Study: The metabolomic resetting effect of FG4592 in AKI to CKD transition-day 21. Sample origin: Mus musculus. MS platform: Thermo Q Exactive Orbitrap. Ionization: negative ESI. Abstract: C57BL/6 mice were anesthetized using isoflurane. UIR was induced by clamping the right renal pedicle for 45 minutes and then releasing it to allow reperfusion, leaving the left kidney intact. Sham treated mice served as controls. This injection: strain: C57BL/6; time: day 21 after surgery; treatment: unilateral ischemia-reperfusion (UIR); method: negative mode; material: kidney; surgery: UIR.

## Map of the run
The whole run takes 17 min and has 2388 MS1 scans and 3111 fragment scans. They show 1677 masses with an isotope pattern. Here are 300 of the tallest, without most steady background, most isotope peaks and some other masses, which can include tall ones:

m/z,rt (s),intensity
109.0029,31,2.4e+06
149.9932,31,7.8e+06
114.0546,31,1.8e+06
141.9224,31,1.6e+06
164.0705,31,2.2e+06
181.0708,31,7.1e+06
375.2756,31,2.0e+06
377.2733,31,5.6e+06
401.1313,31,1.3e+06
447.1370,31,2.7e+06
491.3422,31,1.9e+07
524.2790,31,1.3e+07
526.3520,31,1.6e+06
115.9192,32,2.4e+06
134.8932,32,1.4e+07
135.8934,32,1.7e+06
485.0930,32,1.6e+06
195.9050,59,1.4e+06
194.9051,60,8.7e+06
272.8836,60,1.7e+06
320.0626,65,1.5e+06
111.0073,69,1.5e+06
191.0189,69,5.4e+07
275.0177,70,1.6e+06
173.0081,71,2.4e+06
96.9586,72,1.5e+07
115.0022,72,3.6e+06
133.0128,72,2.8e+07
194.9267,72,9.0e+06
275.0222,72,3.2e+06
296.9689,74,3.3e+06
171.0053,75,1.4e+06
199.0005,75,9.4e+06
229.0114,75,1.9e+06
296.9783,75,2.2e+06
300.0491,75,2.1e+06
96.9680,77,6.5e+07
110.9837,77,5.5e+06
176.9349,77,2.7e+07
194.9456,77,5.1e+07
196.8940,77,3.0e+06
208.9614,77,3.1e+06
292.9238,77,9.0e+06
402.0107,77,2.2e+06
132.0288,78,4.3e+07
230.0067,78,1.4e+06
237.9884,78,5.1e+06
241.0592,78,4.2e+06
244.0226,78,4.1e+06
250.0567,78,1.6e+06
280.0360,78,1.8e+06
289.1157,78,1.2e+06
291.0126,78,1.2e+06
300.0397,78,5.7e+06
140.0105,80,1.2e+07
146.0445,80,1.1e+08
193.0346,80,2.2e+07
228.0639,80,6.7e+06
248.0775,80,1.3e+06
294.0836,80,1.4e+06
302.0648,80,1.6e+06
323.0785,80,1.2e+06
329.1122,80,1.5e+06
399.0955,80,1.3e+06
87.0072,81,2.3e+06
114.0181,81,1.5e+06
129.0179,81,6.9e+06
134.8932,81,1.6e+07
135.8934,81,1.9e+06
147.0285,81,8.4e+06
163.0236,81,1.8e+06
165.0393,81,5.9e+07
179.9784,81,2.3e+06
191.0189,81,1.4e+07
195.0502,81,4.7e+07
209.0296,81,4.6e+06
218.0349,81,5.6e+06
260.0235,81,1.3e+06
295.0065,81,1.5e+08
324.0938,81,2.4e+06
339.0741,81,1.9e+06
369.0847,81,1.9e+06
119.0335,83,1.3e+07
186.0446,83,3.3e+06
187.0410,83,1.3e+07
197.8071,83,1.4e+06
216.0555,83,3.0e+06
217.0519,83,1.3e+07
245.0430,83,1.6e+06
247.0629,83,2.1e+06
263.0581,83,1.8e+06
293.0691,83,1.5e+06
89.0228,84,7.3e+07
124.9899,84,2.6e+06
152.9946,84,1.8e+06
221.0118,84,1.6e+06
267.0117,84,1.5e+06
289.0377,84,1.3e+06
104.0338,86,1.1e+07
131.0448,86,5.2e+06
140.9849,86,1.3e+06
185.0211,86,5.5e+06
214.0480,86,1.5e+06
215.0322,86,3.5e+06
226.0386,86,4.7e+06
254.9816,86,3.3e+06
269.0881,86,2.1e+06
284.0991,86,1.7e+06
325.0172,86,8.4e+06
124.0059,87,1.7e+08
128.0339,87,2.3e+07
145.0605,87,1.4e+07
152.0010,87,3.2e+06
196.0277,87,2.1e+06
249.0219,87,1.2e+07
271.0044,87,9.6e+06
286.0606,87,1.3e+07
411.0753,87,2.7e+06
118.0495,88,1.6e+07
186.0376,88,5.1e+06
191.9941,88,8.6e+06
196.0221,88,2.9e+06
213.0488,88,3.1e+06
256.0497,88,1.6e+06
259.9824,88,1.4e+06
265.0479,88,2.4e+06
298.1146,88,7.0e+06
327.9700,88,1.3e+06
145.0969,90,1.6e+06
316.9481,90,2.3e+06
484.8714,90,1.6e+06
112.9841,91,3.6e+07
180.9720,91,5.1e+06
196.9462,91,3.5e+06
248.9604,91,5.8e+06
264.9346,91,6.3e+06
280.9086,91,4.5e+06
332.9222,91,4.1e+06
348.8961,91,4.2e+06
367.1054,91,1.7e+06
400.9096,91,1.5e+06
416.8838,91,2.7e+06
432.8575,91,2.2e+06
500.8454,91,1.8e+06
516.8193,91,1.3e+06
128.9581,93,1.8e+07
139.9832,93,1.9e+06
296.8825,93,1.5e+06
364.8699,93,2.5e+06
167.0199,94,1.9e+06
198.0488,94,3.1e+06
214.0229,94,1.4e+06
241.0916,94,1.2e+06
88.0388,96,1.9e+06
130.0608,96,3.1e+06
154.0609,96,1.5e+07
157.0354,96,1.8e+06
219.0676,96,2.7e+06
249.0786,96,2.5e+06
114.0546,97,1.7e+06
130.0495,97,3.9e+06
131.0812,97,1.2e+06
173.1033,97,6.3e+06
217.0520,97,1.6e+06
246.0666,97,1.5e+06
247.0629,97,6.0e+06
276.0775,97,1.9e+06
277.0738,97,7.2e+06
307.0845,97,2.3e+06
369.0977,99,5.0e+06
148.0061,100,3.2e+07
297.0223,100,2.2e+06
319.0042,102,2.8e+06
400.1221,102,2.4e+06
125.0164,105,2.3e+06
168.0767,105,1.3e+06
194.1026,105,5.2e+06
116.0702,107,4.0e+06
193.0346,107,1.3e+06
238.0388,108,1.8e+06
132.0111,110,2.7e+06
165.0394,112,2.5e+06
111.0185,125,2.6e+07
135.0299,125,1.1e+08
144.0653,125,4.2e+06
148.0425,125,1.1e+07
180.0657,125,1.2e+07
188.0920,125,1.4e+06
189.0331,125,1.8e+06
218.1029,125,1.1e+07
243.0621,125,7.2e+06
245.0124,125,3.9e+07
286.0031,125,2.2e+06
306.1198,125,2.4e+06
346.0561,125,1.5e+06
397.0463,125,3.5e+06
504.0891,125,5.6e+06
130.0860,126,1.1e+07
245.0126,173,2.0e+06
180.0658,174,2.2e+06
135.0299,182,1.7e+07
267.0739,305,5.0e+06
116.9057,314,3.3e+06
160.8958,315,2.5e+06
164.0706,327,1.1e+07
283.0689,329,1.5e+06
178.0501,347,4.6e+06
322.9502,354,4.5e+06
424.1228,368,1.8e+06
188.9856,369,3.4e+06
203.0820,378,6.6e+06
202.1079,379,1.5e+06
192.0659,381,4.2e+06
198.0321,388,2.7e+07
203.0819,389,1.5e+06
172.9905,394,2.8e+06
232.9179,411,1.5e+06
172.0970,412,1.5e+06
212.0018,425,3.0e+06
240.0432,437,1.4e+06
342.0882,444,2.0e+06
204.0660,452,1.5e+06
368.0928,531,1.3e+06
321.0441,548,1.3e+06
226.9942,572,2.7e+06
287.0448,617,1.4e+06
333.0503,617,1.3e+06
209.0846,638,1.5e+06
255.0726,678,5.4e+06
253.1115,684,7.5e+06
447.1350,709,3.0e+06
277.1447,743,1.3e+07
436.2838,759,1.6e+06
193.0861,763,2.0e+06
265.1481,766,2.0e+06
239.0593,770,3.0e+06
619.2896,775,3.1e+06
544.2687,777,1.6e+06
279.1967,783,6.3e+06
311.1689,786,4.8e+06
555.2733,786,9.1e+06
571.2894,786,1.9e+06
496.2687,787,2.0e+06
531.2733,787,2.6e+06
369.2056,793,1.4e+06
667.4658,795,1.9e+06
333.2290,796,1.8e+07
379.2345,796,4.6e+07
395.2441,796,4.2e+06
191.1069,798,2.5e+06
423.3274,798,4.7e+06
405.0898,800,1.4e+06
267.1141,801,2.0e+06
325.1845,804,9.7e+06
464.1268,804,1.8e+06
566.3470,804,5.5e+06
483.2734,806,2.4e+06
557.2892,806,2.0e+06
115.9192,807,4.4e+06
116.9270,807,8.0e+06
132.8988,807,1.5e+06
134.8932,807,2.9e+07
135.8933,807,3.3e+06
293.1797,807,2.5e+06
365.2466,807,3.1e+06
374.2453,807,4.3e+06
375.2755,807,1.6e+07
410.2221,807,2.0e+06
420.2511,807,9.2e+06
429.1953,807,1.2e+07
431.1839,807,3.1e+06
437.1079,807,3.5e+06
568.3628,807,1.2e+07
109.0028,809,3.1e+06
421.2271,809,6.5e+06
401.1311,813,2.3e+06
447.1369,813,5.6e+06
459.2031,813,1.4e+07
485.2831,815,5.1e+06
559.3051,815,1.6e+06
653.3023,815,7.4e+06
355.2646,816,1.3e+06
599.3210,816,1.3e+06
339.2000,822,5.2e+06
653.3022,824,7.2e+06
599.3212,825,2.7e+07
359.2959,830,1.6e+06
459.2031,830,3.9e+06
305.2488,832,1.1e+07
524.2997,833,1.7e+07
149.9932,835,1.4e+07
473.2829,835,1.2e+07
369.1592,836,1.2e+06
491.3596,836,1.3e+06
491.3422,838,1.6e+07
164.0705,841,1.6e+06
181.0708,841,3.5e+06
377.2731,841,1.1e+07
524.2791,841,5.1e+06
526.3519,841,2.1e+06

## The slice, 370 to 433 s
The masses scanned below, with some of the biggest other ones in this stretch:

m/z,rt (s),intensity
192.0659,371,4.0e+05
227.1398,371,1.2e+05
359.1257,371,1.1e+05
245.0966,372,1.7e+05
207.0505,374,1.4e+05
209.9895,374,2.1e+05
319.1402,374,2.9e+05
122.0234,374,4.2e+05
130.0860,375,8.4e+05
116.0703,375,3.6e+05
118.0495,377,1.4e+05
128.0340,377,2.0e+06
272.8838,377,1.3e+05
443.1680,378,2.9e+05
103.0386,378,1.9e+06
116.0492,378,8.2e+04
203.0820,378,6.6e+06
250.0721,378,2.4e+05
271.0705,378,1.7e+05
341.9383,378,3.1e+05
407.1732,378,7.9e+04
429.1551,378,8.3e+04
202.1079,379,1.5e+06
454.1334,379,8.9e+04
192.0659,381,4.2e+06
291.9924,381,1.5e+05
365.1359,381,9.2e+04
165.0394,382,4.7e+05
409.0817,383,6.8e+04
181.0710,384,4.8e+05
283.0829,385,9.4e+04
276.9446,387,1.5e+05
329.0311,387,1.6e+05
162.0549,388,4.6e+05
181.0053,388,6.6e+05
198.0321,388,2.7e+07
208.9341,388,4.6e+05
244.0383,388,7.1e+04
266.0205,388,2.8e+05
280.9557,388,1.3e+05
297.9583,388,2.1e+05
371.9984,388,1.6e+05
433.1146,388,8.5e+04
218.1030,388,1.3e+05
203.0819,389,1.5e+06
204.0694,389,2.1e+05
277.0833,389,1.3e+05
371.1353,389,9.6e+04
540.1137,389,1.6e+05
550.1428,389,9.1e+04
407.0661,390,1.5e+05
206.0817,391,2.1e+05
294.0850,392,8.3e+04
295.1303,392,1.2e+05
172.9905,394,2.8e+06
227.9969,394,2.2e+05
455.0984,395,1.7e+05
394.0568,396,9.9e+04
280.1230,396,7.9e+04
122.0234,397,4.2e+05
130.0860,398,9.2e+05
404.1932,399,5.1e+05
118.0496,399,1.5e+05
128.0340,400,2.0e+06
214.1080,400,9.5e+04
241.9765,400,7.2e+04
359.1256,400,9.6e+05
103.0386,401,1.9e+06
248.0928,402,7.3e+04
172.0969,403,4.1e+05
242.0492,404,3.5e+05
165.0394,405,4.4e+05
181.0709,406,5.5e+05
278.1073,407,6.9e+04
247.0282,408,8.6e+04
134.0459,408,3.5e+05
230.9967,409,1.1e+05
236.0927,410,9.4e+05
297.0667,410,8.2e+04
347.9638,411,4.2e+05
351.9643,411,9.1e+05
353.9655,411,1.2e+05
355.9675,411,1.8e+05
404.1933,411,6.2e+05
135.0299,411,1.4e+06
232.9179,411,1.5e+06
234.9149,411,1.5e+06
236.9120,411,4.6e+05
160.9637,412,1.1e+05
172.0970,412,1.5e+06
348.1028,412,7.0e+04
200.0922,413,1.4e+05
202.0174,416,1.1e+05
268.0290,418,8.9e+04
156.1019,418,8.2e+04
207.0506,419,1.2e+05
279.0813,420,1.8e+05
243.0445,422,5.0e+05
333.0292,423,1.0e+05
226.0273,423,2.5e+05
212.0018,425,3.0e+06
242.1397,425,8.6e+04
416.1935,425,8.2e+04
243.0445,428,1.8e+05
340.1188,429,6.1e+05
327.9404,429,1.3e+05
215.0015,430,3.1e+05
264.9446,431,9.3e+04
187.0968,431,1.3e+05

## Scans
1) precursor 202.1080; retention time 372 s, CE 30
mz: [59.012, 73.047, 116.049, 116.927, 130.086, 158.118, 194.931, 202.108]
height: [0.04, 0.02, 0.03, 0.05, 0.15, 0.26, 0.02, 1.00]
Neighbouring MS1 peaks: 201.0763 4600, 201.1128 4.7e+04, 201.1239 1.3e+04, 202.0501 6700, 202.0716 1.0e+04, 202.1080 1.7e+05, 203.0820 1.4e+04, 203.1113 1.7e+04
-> Likely formula C9H17NO4 ([M-H]-, ion C9H16NO4-). Class: Carboxylic acids and derivatives.
Annotated peaks: 59.012 C2H3O2-; 116.049 C8H6N-; 130.086 C6H12NO2- (loss of C3H4O2); 158.118 C8H16NO2- (loss of CO2); 202.108 C9H16NO4- precursor

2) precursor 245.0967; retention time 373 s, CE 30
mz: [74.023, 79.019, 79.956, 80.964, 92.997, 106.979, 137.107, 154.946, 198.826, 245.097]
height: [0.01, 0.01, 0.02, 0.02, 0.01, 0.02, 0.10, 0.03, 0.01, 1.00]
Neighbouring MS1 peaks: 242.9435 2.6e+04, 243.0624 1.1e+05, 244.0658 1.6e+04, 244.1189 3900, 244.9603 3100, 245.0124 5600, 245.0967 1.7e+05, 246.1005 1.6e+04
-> Low-mass fragments fit 137.107 C8H13N2-, 79.019 C5H3O-, 74.023 C2H4NO2-. Ranked ion formulas (unconfirmed): C10H17N2O3S-, score 0.29. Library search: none.

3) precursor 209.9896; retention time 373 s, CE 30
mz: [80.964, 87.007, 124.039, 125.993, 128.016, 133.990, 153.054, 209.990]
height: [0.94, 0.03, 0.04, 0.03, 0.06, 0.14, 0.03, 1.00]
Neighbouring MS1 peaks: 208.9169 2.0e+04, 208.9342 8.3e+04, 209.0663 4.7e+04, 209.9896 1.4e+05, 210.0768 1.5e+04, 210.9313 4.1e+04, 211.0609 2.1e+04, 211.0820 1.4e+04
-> Likely formula C5H9NO4S2 ([M-H]-, ion C5H8NO4S2-).
Annotated peaks: 80.964 HO3S-; 128.016 C5H6NOS- (loss of H2O3S); 133.990 C3H4NO3S- (loss of C2H4OS); 209.990 C5H8NO4S2- precursor

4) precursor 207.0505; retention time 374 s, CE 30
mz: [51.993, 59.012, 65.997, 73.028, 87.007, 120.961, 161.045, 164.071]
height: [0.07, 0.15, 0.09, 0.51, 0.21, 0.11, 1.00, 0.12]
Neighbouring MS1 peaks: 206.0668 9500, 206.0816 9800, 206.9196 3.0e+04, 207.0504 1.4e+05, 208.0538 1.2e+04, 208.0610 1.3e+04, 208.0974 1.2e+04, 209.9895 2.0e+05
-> Composition C7H11O7-; not identified further.
Annotated peaks: 59.012 C2H3O2-; 73.028 C3H5O2-; 87.007 C3H3O3-; 161.045 C6H9O5- (loss of CH2O2)

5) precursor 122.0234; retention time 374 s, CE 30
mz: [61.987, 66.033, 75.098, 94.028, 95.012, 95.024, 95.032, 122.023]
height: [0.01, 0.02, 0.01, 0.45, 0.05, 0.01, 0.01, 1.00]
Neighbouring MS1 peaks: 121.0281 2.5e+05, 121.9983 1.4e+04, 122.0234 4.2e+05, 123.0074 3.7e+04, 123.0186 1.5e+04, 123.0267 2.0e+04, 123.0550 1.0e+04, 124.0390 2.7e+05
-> Likely formula C6H5NO2 ([M-H]-, ion C6H4NO2-).
Annotated peaks: 94.028 C5H4NO- (loss of CO); 95.012 C5H3O2- (loss of HCN); 122.023 C6H4NO2- precursor

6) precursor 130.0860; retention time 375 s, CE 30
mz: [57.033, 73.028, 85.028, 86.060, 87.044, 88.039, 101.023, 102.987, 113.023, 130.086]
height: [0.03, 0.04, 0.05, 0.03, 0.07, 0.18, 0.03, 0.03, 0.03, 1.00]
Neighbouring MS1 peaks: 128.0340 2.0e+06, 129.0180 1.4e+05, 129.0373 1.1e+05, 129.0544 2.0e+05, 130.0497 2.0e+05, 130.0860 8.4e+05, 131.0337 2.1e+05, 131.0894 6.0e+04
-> Composition C6H12NO2-; not identified further. Class: Carboxylic acids and derivatives.
Annotated peaks: 57.033 C3H5O- (loss of C3H7NO); 73.028 C3H5O2- (loss of C3H7N); 85.028 C4H5O2- (loss of C2H7N); 86.060 C4H8NO- (loss of C2H4O); 87.044 C4H7O2- (loss of C2H5N); 88.039 C3H6NO2- (loss of C3H6); 130.086 C6H12NO2- precursor

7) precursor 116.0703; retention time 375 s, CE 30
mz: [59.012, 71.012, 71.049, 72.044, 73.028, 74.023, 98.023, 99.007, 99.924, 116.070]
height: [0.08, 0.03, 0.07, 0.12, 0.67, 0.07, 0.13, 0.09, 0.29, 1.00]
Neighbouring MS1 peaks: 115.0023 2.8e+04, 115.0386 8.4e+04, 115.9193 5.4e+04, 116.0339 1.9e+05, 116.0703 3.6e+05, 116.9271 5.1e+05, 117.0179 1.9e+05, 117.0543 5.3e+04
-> Likely formula C5H11NO2 ([M-H]-, ion C5H10NO2-). Class: Carboxylic acids and derivatives.
Candidates for C5H11NO2 [M-H]-, with the chance of each: 3-amino-2-methylbutanoic acid, CC(N)C(C)C(=O)O (9%); 2-methyl-3-(methylamino)propanoic acid, CNCC(C)C(=O)O (3%); none of these (88%)
Annotated peaks: 59.012 C2H3O2- (loss of C3H7N); 71.012 C3H3O2- (loss of C2H7N); 71.049 C4H7O- (loss of CH3NO); 72.044 C3H6NO- (loss of C2H4O); 73.028 C3H5O2- (loss of C2H5N); 74.023 C2H4NO2- (loss of C3H6); 116.070 C5H10NO2- precursor

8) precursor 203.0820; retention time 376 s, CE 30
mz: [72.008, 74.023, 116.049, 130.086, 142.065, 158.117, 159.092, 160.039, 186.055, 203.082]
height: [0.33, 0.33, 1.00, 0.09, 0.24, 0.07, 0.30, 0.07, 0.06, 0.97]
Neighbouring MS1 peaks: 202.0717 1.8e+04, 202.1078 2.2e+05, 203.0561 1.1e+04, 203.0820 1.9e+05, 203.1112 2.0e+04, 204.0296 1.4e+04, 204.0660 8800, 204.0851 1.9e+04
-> [M-H]- of Tryptophan (C11H12N2O2); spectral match. NC(Cc1c[nH]c2ccccc12)C(=O)O. Belongs to Indoles and derivatives.
Annotated peaks: 72.008 C2H2NO2-; 74.023 C2H4NO2- glycinate; 116.049 C8H6N- (loss of C3H5NO2); 142.065 C10H8N- (loss of CH3NO2); 159.092 C10H11N2- (loss of CO2); 186.055 C11H8NO2- (loss of NH3); 203.082 C11H11N2O2- precursor

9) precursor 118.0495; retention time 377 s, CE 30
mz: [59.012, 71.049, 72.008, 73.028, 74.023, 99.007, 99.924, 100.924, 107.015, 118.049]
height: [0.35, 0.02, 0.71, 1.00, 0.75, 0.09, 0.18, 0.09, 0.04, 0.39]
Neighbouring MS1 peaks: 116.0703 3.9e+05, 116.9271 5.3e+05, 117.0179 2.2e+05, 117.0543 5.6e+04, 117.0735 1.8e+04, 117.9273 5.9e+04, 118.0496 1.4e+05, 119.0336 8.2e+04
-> Likely formula C4H9NO3 ([M-H]-, ion C4H8NO3-).
Candidates for C4H9NO3 [M-H]-, with the chance of each: threonine, CC(O)C(N)C(=O)O (45%); O-methylserine, COCC(N)C(=O)O (15%); 1-nitrosobutane-2,3-diol, CC(O)C(O)CN=O (3%); none of these (37%)
Annotated peaks: 59.012 C2H3O2- (loss of C2H5NO); 72.008 C2H2NO2- (loss of C2H6O); 73.028 C3H5O2- (loss of CH3NO); 74.023 C2H4NO2- (loss of C2H4O); 118.049 C4H8NO3- precursor

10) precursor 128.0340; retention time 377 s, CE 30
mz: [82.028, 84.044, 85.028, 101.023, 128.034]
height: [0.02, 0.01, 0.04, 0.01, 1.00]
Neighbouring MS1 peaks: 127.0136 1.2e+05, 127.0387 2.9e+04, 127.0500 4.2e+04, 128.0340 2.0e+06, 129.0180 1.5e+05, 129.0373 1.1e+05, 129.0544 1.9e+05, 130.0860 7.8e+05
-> Composition C5H6NO3-; not identified further. A better scan would help confirm this.
Annotated peaks: 82.028 C4H4NO- (loss of CH2O2); 84.044 C4H6NO- (loss of CO2); 85.028 C4H5O2- (loss of HNCO); 101.023 C4H5O3- (loss of HCN); 128.034 C5H6NO3- precursor

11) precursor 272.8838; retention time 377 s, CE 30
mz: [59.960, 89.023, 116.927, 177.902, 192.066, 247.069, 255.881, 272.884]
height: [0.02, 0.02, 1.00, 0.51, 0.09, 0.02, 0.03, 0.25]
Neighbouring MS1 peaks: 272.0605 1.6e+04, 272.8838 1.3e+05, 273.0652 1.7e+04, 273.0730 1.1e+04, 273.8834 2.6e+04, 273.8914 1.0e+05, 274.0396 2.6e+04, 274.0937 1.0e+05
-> Likely inorganic or metal-containing ion.

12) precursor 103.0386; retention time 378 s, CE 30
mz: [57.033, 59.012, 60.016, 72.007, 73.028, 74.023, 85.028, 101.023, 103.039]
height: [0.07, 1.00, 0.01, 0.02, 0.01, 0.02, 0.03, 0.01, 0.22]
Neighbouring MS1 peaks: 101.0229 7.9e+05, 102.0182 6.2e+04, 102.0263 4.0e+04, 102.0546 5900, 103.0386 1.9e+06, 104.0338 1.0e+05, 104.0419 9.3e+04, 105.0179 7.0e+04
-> Composition C4H7O3-; not identified further.
Annotated peaks: 57.033 C3H5O- (loss of CH2O2); 59.012 C2H3O2- (loss of C2H4O); 103.039 C4H7O3- precursor

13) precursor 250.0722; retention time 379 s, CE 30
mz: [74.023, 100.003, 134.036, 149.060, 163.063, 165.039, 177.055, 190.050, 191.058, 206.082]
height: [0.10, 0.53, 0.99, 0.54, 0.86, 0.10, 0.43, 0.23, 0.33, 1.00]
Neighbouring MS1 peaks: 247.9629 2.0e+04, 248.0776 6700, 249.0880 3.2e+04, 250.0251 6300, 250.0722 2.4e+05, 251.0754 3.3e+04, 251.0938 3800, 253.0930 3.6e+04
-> Composition C12H12NO5-; not identified further. Class: Carboxylic acids and derivatives.
Annotated peaks: 74.023 C2H4NO2-; 100.003 C3H2NO3-; 149.060 C9H9O2-; 177.055 C10H9O3- (loss of C2H3NO2); 190.050 C10H8NO3- (loss of C2H4O2); 206.082 C11H12NO3- (loss of CO2)

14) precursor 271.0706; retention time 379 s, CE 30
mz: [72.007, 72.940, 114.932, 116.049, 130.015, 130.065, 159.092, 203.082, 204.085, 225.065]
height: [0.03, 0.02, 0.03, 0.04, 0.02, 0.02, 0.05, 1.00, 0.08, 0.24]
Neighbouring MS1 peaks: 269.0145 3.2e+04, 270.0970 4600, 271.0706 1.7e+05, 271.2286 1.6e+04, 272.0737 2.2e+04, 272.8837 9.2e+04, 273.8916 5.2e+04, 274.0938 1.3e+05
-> Precursor ion composition C14H11N2O4-; no structure assigned.
Annotated peaks: 116.049 C8H6N-; 225.065 C13H9N2O2- (loss of CH2O2)

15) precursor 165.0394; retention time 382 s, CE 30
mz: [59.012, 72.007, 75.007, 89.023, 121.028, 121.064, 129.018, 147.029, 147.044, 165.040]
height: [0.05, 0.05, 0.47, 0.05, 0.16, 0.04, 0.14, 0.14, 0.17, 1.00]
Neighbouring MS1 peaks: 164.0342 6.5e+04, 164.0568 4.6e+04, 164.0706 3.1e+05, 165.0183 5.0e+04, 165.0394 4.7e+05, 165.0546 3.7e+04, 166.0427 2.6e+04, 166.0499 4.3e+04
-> Composition C5H9O6-; not identified further.
Annotated peaks: 59.012 C2H3O2-; 75.007 C2H3O3- (loss of C3H6O3); 89.023 C3H5O3- (loss of C2H4O3); 129.018 C5H5O4- (loss of 2 H2O); 147.029 C5H7O5- (loss of H2O); 165.040 C5H9O6- precursor

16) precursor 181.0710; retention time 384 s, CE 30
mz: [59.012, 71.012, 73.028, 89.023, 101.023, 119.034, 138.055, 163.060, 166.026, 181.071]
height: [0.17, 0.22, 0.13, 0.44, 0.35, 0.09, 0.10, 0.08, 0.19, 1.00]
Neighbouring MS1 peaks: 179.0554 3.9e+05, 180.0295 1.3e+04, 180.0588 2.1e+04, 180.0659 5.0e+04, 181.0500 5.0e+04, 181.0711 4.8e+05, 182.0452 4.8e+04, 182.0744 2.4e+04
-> Formula C6H14O6, ion [M-H]-. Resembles Mannitol (OCC(O)C(O)C(O)C(O)CO) but not peak for peak; possibly an isomer.
Annotated peaks: 59.012 C2H3O2-; 71.012 C3H3O2-; 73.028 C3H5O2-; 89.023 C3H5O3- (loss of C3H8O3); 101.023 C4H5O3-; 119.034 C4H7O4- (loss of C2H6O2); 163.060 C6H11O5- (loss of H2O); 181.071 C6H13O6- precursor

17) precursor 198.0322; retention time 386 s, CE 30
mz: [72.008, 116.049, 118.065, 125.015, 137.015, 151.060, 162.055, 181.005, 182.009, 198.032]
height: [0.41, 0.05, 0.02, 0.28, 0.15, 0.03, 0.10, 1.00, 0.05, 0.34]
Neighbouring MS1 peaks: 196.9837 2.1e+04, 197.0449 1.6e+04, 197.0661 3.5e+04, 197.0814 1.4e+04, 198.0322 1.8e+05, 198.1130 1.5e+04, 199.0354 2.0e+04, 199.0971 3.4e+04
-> Composition C9H9ClNO2-; not identified further.
Annotated peaks: 72.008 C2H2NO2-; 116.049 C8H6N- (loss of CH3ClO2); 125.015 C7H6Cl- (loss of C2H3NO2); 137.015 C8H6Cl- (loss of CH3NO2); 162.055 C9H8NO2- (loss of HCl); 181.005 C9H6ClO2- (loss of NH3); 198.032 C9H9ClNO2- precursor

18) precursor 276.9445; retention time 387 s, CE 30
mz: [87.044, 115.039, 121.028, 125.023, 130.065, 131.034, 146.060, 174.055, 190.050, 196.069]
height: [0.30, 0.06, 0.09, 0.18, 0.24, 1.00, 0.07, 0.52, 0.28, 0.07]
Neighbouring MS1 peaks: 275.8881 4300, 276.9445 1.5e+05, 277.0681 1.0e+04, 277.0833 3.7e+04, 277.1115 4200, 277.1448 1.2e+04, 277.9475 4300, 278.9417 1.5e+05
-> No confident formula. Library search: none.

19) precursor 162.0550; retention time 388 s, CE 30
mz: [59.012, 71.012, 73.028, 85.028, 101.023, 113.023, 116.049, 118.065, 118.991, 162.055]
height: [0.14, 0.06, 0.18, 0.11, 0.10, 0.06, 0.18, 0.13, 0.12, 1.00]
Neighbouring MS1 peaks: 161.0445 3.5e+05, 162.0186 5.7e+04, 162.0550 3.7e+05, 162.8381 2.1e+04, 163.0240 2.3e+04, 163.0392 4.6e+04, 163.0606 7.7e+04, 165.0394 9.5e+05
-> Elutes with scan 17, whose fragments include this mass, so it may be a piece broken off in the ion source. Without that clue: Formula only (level 4): ion C9H8NO2-; adduct uncertain.
Annotated peaks: 59.012 C2H3O2-; 71.012 C3H3O2- (loss of C6H5N); 73.028 C3H5O2- (loss of C6H3N); 85.028 C4H5O2- (loss of C5H3N); 116.049 C8H6N- (loss of CH2O2); 118.065 C8H8N- (loss of CO2); 162.055 C9H8NO2- precursor

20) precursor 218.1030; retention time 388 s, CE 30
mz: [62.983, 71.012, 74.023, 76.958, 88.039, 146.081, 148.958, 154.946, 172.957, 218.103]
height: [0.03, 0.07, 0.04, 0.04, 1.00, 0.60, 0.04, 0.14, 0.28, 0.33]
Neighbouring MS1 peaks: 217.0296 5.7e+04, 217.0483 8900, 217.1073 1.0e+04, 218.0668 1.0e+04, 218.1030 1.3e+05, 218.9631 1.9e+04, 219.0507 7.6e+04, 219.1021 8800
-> Composition C9H16NO5-; not identified further. Class: Organooxygen compounds.
Annotated peaks: 71.012 C3H3O2-; 74.023 C2H4NO2-; 88.039 C3H6NO2-; 146.081 C6H12NO3- (loss of C3H4O2); 218.103 C9H16NO5- precursor

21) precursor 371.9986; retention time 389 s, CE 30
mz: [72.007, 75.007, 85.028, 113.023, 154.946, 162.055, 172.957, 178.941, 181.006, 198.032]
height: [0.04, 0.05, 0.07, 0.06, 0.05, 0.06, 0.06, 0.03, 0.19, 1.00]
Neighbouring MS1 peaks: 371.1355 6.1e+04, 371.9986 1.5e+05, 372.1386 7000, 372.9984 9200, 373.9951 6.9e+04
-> Low-mass fragments fit 113.023 C5H5O3-, 75.007 C2H3O3-. No confident formula. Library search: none.

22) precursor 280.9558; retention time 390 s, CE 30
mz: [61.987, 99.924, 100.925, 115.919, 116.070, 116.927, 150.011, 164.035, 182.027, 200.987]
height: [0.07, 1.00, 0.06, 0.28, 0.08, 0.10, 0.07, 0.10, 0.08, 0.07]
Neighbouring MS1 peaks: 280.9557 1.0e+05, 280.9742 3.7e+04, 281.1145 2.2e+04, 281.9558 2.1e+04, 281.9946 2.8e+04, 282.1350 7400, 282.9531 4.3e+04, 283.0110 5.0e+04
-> Likely inorganic or metal-containing ion.

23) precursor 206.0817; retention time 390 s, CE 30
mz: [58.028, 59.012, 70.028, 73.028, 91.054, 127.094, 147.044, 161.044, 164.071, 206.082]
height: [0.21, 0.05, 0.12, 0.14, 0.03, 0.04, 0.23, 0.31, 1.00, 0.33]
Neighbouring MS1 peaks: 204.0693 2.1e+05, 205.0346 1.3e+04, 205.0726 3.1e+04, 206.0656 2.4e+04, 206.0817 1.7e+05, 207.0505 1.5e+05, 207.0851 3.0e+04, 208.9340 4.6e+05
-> Composition C11H12NO3-; not identified further. Class: Carboxylic acids and derivatives.
Annotated peaks: 58.028 C2H4NO-; 59.012 C2H3O2-; 70.028 C3H4NO-; 73.028 C3H5O2-; 147.044 C9H7O2- (loss of C2H5NO); 164.071 C9H10NO2- (loss of C2H2O); 206.082 C11H12NO3- precursor

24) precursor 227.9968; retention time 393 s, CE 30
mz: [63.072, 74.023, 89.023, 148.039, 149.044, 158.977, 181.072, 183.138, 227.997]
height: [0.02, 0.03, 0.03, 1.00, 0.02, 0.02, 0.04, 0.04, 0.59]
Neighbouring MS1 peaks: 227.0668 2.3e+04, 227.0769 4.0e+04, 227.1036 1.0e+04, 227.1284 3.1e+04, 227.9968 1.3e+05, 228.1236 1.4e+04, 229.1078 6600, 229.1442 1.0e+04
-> Likely formula C8H7NO5S ([M-H]-, ion C8H6NO5S-).
Candidates for C8H7NO5S [M-H]-, with the chance of each: (5-hydroxy-1H-indol-6-yl) hydrogen sulfate, O=S(=O)(O)Oc1cc2[nH]ccc2cc1O (7%); 5,6-dihydroxyindole-1-sulfonic acid, O=S(=O)(O)n1ccc2cc(O)c(O)cc21 (4%); N#CCc1ccc(O)c(OS(=O)(=O)O)c1 (in silico) (3%); none of these (86%)
Annotated peaks: 148.039 C8H6NO2- (loss of SO3); 227.997 C8H6NO5S- precursor

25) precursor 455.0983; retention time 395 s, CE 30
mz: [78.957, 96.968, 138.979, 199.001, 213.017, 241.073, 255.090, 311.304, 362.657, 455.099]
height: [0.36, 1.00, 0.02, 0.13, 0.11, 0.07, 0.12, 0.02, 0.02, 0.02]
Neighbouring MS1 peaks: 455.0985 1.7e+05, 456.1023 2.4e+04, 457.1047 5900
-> Level 2: flavin mononucleotide | C17H21N4O9P | [M-H]- | Cc1cc2nc3c(=O)[nH]c(=O)nc-3n(CC(O)C(O)C(O)COP(=O)(O)O)c2cc1C. Class: Flavin nucleotides.
Annotated peaks: 78.957 O3P- metaphosphate; 96.968 H2O4P- dihydrogen phosphate

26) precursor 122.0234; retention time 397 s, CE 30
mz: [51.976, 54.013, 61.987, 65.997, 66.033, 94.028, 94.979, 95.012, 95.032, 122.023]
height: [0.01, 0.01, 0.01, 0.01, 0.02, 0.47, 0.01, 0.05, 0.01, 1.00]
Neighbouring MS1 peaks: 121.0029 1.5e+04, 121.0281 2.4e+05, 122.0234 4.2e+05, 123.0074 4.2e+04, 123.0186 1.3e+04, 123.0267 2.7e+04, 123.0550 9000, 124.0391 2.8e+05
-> Likely formula C6H5NO2 ([M-H]-, ion C6H4NO2-).
Annotated peaks: 94.028 C5H4NO- (loss of CO); 95.012 C5H3O2- (loss of HCN); 122.023 C6H4NO2- precursor

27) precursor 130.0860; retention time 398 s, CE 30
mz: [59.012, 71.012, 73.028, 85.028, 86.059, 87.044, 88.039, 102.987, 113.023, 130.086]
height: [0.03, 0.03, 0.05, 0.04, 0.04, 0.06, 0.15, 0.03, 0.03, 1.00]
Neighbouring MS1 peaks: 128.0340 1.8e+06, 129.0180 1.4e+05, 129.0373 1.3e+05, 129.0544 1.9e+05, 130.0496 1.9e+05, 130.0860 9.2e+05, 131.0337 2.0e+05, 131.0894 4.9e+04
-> Composition C6H12NO2-; not identified further. Class: Carboxylic acids and derivatives.
Annotated peaks: 59.012 C2H3O2- (loss of C4H9N); 71.012 C3H3O2- (loss of C3H9N); 73.028 C3H5O2- (loss of C3H7N); 85.028 C4H5O2- (loss of C2H7N); 86.059 C4H8NO- (loss of C2H4O); 87.044 C4H7O2- (loss of C2H5N); 88.039 C3H6NO2- (loss of C3H6); 130.086 C6H12NO2- precursor

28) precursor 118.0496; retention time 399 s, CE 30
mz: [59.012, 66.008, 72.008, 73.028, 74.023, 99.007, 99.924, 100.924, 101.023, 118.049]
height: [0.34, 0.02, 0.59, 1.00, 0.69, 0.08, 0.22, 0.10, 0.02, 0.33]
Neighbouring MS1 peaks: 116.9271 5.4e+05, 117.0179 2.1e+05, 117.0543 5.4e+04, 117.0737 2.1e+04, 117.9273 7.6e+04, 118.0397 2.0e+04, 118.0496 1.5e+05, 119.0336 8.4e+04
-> Likely formula C4H9NO3 ([M-H]-, ion C4H8NO3-).
Candidates for C4H9NO3 [M-H]-, with the chance of each: threonine, CC(O)C(N)C(=O)O (45%); O-methylserine, COCC(N)C(=O)O (15%); 1-nitrosobutane-2,3-diol, CC(O)C(O)CN=O (3%); none of these (37%)
Annotated peaks: 59.012 C2H3O2- (loss of C2H5NO); 72.008 C2H2NO2- (loss of C2H6O); 73.028 C3H5O2- (loss of CH3NO); 74.023 C2H4NO2- (loss of C2H4O); 118.049 C4H8NO3- precursor

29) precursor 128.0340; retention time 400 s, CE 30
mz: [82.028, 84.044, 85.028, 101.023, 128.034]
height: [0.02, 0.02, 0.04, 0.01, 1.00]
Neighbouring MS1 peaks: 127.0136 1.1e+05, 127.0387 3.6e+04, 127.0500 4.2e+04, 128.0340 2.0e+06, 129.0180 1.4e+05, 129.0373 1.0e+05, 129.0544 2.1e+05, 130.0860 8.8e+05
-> Composition C5H6NO3-; not identified further.
Annotated peaks: 82.028 C4H4NO- (loss of CH2O2); 84.044 C4H6NO- (loss of CO2); 85.028 C4H5O2- (loss of HNCO); 101.023 C4H5O3- (loss of HCN); 128.034 C5H6NO3- precursor

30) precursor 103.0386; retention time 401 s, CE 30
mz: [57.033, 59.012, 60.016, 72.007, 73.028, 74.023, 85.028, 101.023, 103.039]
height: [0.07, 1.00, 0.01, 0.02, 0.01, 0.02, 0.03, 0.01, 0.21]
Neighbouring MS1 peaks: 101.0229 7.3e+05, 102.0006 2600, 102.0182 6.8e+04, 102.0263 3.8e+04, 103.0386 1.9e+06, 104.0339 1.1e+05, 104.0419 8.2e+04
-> The ion is best explained as C4H7O3-.
Annotated peaks: 57.033 C3H5O- (loss of CH2O2); 59.012 C2H3O2- (loss of C2H4O); 103.039 C4H7O3- precursor

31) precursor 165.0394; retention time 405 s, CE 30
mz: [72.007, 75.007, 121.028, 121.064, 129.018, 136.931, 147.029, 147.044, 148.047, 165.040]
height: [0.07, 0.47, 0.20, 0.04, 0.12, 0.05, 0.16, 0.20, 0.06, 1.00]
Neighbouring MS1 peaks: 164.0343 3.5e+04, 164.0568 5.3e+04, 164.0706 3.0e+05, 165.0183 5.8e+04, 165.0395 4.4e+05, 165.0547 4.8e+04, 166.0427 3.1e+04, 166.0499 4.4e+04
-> Composition C5H9O6-; not identified further. Class: Organooxygen compounds.
Annotated peaks: 75.007 C2H3O3- (loss of C3H6O3); 129.018 C5H5O4- (loss of 2 H2O); 147.029 C5H7O5- (loss of H2O); 165.040 C5H9O6- precursor

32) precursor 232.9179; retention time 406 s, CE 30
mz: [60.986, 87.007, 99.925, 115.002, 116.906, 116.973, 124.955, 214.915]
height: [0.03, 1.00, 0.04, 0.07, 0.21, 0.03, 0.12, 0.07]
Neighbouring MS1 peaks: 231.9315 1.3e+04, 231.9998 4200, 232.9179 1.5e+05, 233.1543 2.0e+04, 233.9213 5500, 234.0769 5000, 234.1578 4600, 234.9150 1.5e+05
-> Ranked ion formulas (unconfirmed): C4H4Cl2O5P-, score 0.22. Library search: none.

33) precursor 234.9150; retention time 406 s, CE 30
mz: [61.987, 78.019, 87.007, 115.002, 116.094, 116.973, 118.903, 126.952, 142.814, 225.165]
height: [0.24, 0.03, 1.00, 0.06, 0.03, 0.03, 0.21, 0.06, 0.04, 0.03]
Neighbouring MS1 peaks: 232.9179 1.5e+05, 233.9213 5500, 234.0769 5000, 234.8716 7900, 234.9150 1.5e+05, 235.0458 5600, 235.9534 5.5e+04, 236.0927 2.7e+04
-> No confident formula. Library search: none.

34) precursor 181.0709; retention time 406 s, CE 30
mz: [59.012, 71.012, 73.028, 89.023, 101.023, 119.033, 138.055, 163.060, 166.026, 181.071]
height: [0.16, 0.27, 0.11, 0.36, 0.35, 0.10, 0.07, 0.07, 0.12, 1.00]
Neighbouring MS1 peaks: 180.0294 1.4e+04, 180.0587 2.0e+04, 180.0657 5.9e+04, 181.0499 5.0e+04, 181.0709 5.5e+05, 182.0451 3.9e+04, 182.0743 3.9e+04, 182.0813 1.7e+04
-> Tentative: Mannitol (C6H14O6, [M-H]-), OCC(O)C(O)C(O)C(O)CO, or a close isomer.
Annotated peaks: 59.012 C2H3O2-; 71.012 C3H3O2-; 73.028 C3H5O2-; 89.023 C3H5O3- (loss of C3H8O3); 101.023 C4H5O3-; 119.033 C4H7O4- (loss of C2H6O2); 163.060 C6H11O5- (loss of H2O); 181.071 C6H13O6- precursor

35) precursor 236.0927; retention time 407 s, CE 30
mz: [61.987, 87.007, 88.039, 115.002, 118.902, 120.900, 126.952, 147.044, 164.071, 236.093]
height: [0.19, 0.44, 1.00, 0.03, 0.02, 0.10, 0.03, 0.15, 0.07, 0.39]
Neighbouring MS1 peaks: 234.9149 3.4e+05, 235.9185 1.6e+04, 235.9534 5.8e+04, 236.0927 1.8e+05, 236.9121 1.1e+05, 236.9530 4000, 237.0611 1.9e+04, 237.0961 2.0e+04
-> Composition C12H14NO4-; not identified further. Class: Carboxylic acids and derivatives.
Annotated peaks: 87.007 C3H3O3-; 88.039 C3H6NO2-; 147.044 C9H7O2- (loss of C3H7NO2); 164.071 C9H10NO2- (loss of C3H4O2); 236.093 C12H14NO4- precursor

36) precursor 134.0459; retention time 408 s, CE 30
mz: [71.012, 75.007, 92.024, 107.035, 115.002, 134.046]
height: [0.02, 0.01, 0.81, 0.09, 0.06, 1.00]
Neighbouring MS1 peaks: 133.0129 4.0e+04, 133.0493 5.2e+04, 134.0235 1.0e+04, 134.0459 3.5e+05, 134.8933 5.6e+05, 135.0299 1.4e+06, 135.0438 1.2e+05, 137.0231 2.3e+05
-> Composition C5H4N5-; not identified further.
Annotated peaks: 92.024 C4H2N3- (loss of CH2N2); 107.035 C4H3N4- (loss of HCN); 134.046 C5H4N5- precursor

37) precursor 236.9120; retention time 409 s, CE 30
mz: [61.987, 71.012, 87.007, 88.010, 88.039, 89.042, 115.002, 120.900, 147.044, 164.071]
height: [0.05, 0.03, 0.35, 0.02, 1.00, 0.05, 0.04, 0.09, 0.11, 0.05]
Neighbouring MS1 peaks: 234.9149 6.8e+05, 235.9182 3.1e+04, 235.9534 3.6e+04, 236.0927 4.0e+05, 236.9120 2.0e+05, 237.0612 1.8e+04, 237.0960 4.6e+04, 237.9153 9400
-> No confident formula. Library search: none.

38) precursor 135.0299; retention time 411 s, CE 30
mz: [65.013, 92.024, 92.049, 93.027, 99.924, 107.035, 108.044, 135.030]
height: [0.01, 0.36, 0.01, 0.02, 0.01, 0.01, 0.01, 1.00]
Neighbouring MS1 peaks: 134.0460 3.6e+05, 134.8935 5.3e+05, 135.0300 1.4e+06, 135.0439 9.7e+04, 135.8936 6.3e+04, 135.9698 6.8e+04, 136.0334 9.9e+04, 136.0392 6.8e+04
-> Composition C5H3N4O-; not identified further. Class: Imidazopyrimidines.
Annotated peaks: 92.024 C4H2N3- (loss of HNCO); 135.030 C5H3N4O- precursor

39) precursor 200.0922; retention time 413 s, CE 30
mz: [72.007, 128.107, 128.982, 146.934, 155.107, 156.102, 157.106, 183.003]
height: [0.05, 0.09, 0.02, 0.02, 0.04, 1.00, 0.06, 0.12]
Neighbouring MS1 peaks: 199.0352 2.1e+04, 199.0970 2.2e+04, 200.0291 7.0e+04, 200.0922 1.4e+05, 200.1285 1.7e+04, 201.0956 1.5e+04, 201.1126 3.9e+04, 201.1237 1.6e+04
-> Precursor loses CO2 to 156.102. Ranked ion formulas (unconfirmed): C9H14NO4-, score 0.79. If right, neutral C9H15NO4, [M-H]-. Under C9H14NO4-: assigned ions: 156.102 C8H14NO2-, 128.107 C7H14NO-, 72.007 C2H2NO2-. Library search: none.

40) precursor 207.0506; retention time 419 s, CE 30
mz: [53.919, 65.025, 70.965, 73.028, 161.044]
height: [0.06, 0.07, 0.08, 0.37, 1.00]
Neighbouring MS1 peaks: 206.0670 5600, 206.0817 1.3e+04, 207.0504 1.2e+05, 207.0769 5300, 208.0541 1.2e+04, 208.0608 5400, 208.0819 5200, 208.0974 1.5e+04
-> Composition C7H11O7-; not identified further.
Annotated peaks: 73.028 C3H5O2-; 161.044 C6H9O5- (loss of CH2O2)

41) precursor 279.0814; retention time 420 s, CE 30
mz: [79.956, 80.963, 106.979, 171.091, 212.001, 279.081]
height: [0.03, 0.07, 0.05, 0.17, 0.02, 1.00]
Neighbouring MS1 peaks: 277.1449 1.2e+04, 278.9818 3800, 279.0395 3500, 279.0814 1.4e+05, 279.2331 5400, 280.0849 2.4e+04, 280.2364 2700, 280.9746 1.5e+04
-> Ranked ion formulas (unconfirmed): C13H15N2O3S-, score 0.27. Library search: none.

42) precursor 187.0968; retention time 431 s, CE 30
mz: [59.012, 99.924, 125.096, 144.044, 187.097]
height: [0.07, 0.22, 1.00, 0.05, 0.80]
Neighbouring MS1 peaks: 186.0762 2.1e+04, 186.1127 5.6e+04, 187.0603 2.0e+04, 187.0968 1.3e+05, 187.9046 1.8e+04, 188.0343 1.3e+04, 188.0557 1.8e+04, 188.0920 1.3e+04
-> [M-H]- of C9H16O4; best candidate, uncertain: Azelaic acid, O=C(O)CCCCCCCC(=O)O. Class: Fatty Acyls.
Candidates for C9H16O4 [M-H]-, with the chance of each: Azelaic acid, O=C(O)CCCCCCCC(=O)O (54%); 3-ethylheptanedioic acid, CCC(CCCC(=O)O)CC(=O)O (6%); 3,4-dimethylheptanedioic acid, CC(CCC(=O)O)C(C)CC(=O)O (5%); none of these (35%)
Annotated peaks: 59.012 C2H3O2-; 125.096 C8H13O- (loss of CH2O3); 187.097 C9H15O4- precursor

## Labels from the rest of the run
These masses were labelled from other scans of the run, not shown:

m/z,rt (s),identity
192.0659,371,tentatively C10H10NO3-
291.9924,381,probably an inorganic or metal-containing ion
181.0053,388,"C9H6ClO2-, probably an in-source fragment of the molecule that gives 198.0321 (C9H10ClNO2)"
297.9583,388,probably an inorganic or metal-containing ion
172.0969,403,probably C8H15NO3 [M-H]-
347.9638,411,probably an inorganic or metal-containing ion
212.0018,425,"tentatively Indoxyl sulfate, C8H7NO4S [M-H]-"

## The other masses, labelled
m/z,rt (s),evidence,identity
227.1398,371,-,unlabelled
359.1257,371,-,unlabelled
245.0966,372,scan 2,unlabelled
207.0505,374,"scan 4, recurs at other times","C7H11O7- (perhaps background, or a peak's tail)"
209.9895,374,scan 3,probably C5H9NO4S2 [M-H]-
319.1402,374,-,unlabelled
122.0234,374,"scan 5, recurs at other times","probably C6H5NO2 [M-H]- (perhaps background, or a peak's tail)"
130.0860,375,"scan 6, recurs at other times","C6H12NO2- (perhaps background, or a peak's tail)"
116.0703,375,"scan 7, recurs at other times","probably C5H11NO2 [M-H]- (perhaps background, or a peak's tail)"
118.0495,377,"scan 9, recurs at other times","probably C4H9NO3 [M-H]- (perhaps background, or a peak's tail)"
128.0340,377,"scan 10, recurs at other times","probably C5H6NO3- (perhaps background, or a peak's tail)"
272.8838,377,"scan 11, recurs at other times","probably an inorganic or metal-containing ion (perhaps background, or a peak's tail)"
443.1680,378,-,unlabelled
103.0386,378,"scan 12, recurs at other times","C4H7O3- (perhaps background, or a peak's tail)"
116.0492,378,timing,probably an in-source fragment of the molecule that gives 203.0820 (putatively Tryptophan)
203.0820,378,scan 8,"putatively Tryptophan, C11H12N2O2 [M-H]-"
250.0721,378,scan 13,C12H12NO5-
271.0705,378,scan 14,C14H11N2O4-
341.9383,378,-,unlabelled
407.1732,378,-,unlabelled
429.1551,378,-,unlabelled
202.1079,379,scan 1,probably C9H17NO4 [M-H]-
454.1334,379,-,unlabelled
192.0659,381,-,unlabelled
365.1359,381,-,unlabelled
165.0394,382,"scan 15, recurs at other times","C5H9O6- (perhaps background, or a peak's tail)"
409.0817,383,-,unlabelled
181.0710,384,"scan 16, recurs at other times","tentatively Mannitol or an isomer, C6H14O6 [M-H]- (perhaps background, or a peak's tail)"
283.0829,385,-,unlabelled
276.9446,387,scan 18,unlabelled
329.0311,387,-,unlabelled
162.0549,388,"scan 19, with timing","C9H8NO2-, probably an in-source fragment of the molecule that gives 198.0321 (C9H10ClNO2)"
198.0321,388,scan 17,"C9H9ClNO2-, which with 244.0383, 266.0205, 162.0549 and 181.0053 fits [M-H]- of C9H10ClNO2"
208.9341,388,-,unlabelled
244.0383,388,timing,probably [M+HCOO]- of the molecule that gives 198.0321 (C9H10ClNO2)
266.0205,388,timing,probably [M-H+HCOONa]- of the molecule that gives 198.0321 (C9H10ClNO2)
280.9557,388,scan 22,probably an inorganic or metal-containing ion
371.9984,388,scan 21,unlabelled
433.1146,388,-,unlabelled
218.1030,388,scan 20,C9H16NO5-
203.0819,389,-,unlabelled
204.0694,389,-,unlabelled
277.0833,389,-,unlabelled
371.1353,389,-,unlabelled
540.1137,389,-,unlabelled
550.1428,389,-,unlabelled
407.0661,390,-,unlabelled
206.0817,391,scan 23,C11H12NO3-
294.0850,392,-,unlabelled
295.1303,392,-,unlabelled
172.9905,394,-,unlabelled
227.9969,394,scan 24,probably C8H7NO5S [M-H]-
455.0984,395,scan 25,"putatively flavin mononucleotide, C17H21N4O9P [M-H]-"
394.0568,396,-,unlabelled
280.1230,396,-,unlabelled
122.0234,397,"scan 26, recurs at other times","probably C6H5NO2 [M-H]- (perhaps background, or a peak's tail)"
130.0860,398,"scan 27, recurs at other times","C6H12NO2- (perhaps background, or a peak's tail)"
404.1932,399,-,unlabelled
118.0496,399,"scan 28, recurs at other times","probably C4H9NO3 [M-H]- (perhaps background, or a peak's tail)"
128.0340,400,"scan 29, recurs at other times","C5H6NO3- (perhaps background, or a peak's tail)"
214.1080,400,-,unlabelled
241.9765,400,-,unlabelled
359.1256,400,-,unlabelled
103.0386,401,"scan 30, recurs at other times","C4H7O3- (perhaps background, or a peak's tail)"
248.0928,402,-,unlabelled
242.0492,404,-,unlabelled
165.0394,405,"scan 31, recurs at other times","C5H9O6- (perhaps background, or a peak's tail)"
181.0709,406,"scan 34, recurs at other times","tentatively Mannitol or an isomer, C6H14O6 [M-H]- (perhaps background, or a peak's tail)"
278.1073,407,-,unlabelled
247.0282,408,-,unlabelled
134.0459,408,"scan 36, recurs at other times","C5H4N5- (perhaps background, or a peak's tail)"
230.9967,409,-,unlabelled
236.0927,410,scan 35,C12H14NO4-
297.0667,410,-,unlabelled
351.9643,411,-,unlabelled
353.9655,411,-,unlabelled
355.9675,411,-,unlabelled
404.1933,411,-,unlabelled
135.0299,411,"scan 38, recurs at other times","C5H3N4O- (perhaps background, or a peak's tail)"
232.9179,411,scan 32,unlabelled
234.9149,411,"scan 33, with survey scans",probably an isotope peak of 232.9179
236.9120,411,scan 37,unlabelled
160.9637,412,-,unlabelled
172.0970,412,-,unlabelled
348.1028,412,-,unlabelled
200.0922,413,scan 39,unlabelled
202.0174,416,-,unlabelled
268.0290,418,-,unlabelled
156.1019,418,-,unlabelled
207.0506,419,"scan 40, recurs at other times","C7H11O7- (perhaps background, or a peak's tail)"
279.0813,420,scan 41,unlabelled
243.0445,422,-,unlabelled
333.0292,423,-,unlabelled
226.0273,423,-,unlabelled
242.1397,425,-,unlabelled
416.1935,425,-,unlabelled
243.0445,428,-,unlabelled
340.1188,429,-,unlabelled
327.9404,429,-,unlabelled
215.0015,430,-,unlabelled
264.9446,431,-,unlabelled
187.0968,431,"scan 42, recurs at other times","tentatively Azelaic acid, C9H16O4 [M-H]- (perhaps background, or a peak's tail)"

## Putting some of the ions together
- At 378 s, 2 masses probably come from one molecule, putatively Tryptophan (C11H12N2O2): 203.0820 [M-H]- and 116.0492 fragment.
- At 388 s, 5 masses probably come from one molecule, C9H10ClNO2: 198.0321 [M-H]-, 244.0383 [M+HCOO]-, 266.0205 [M-H+HCOONa]-, 162.0549 fragment and 181.0053 fragment.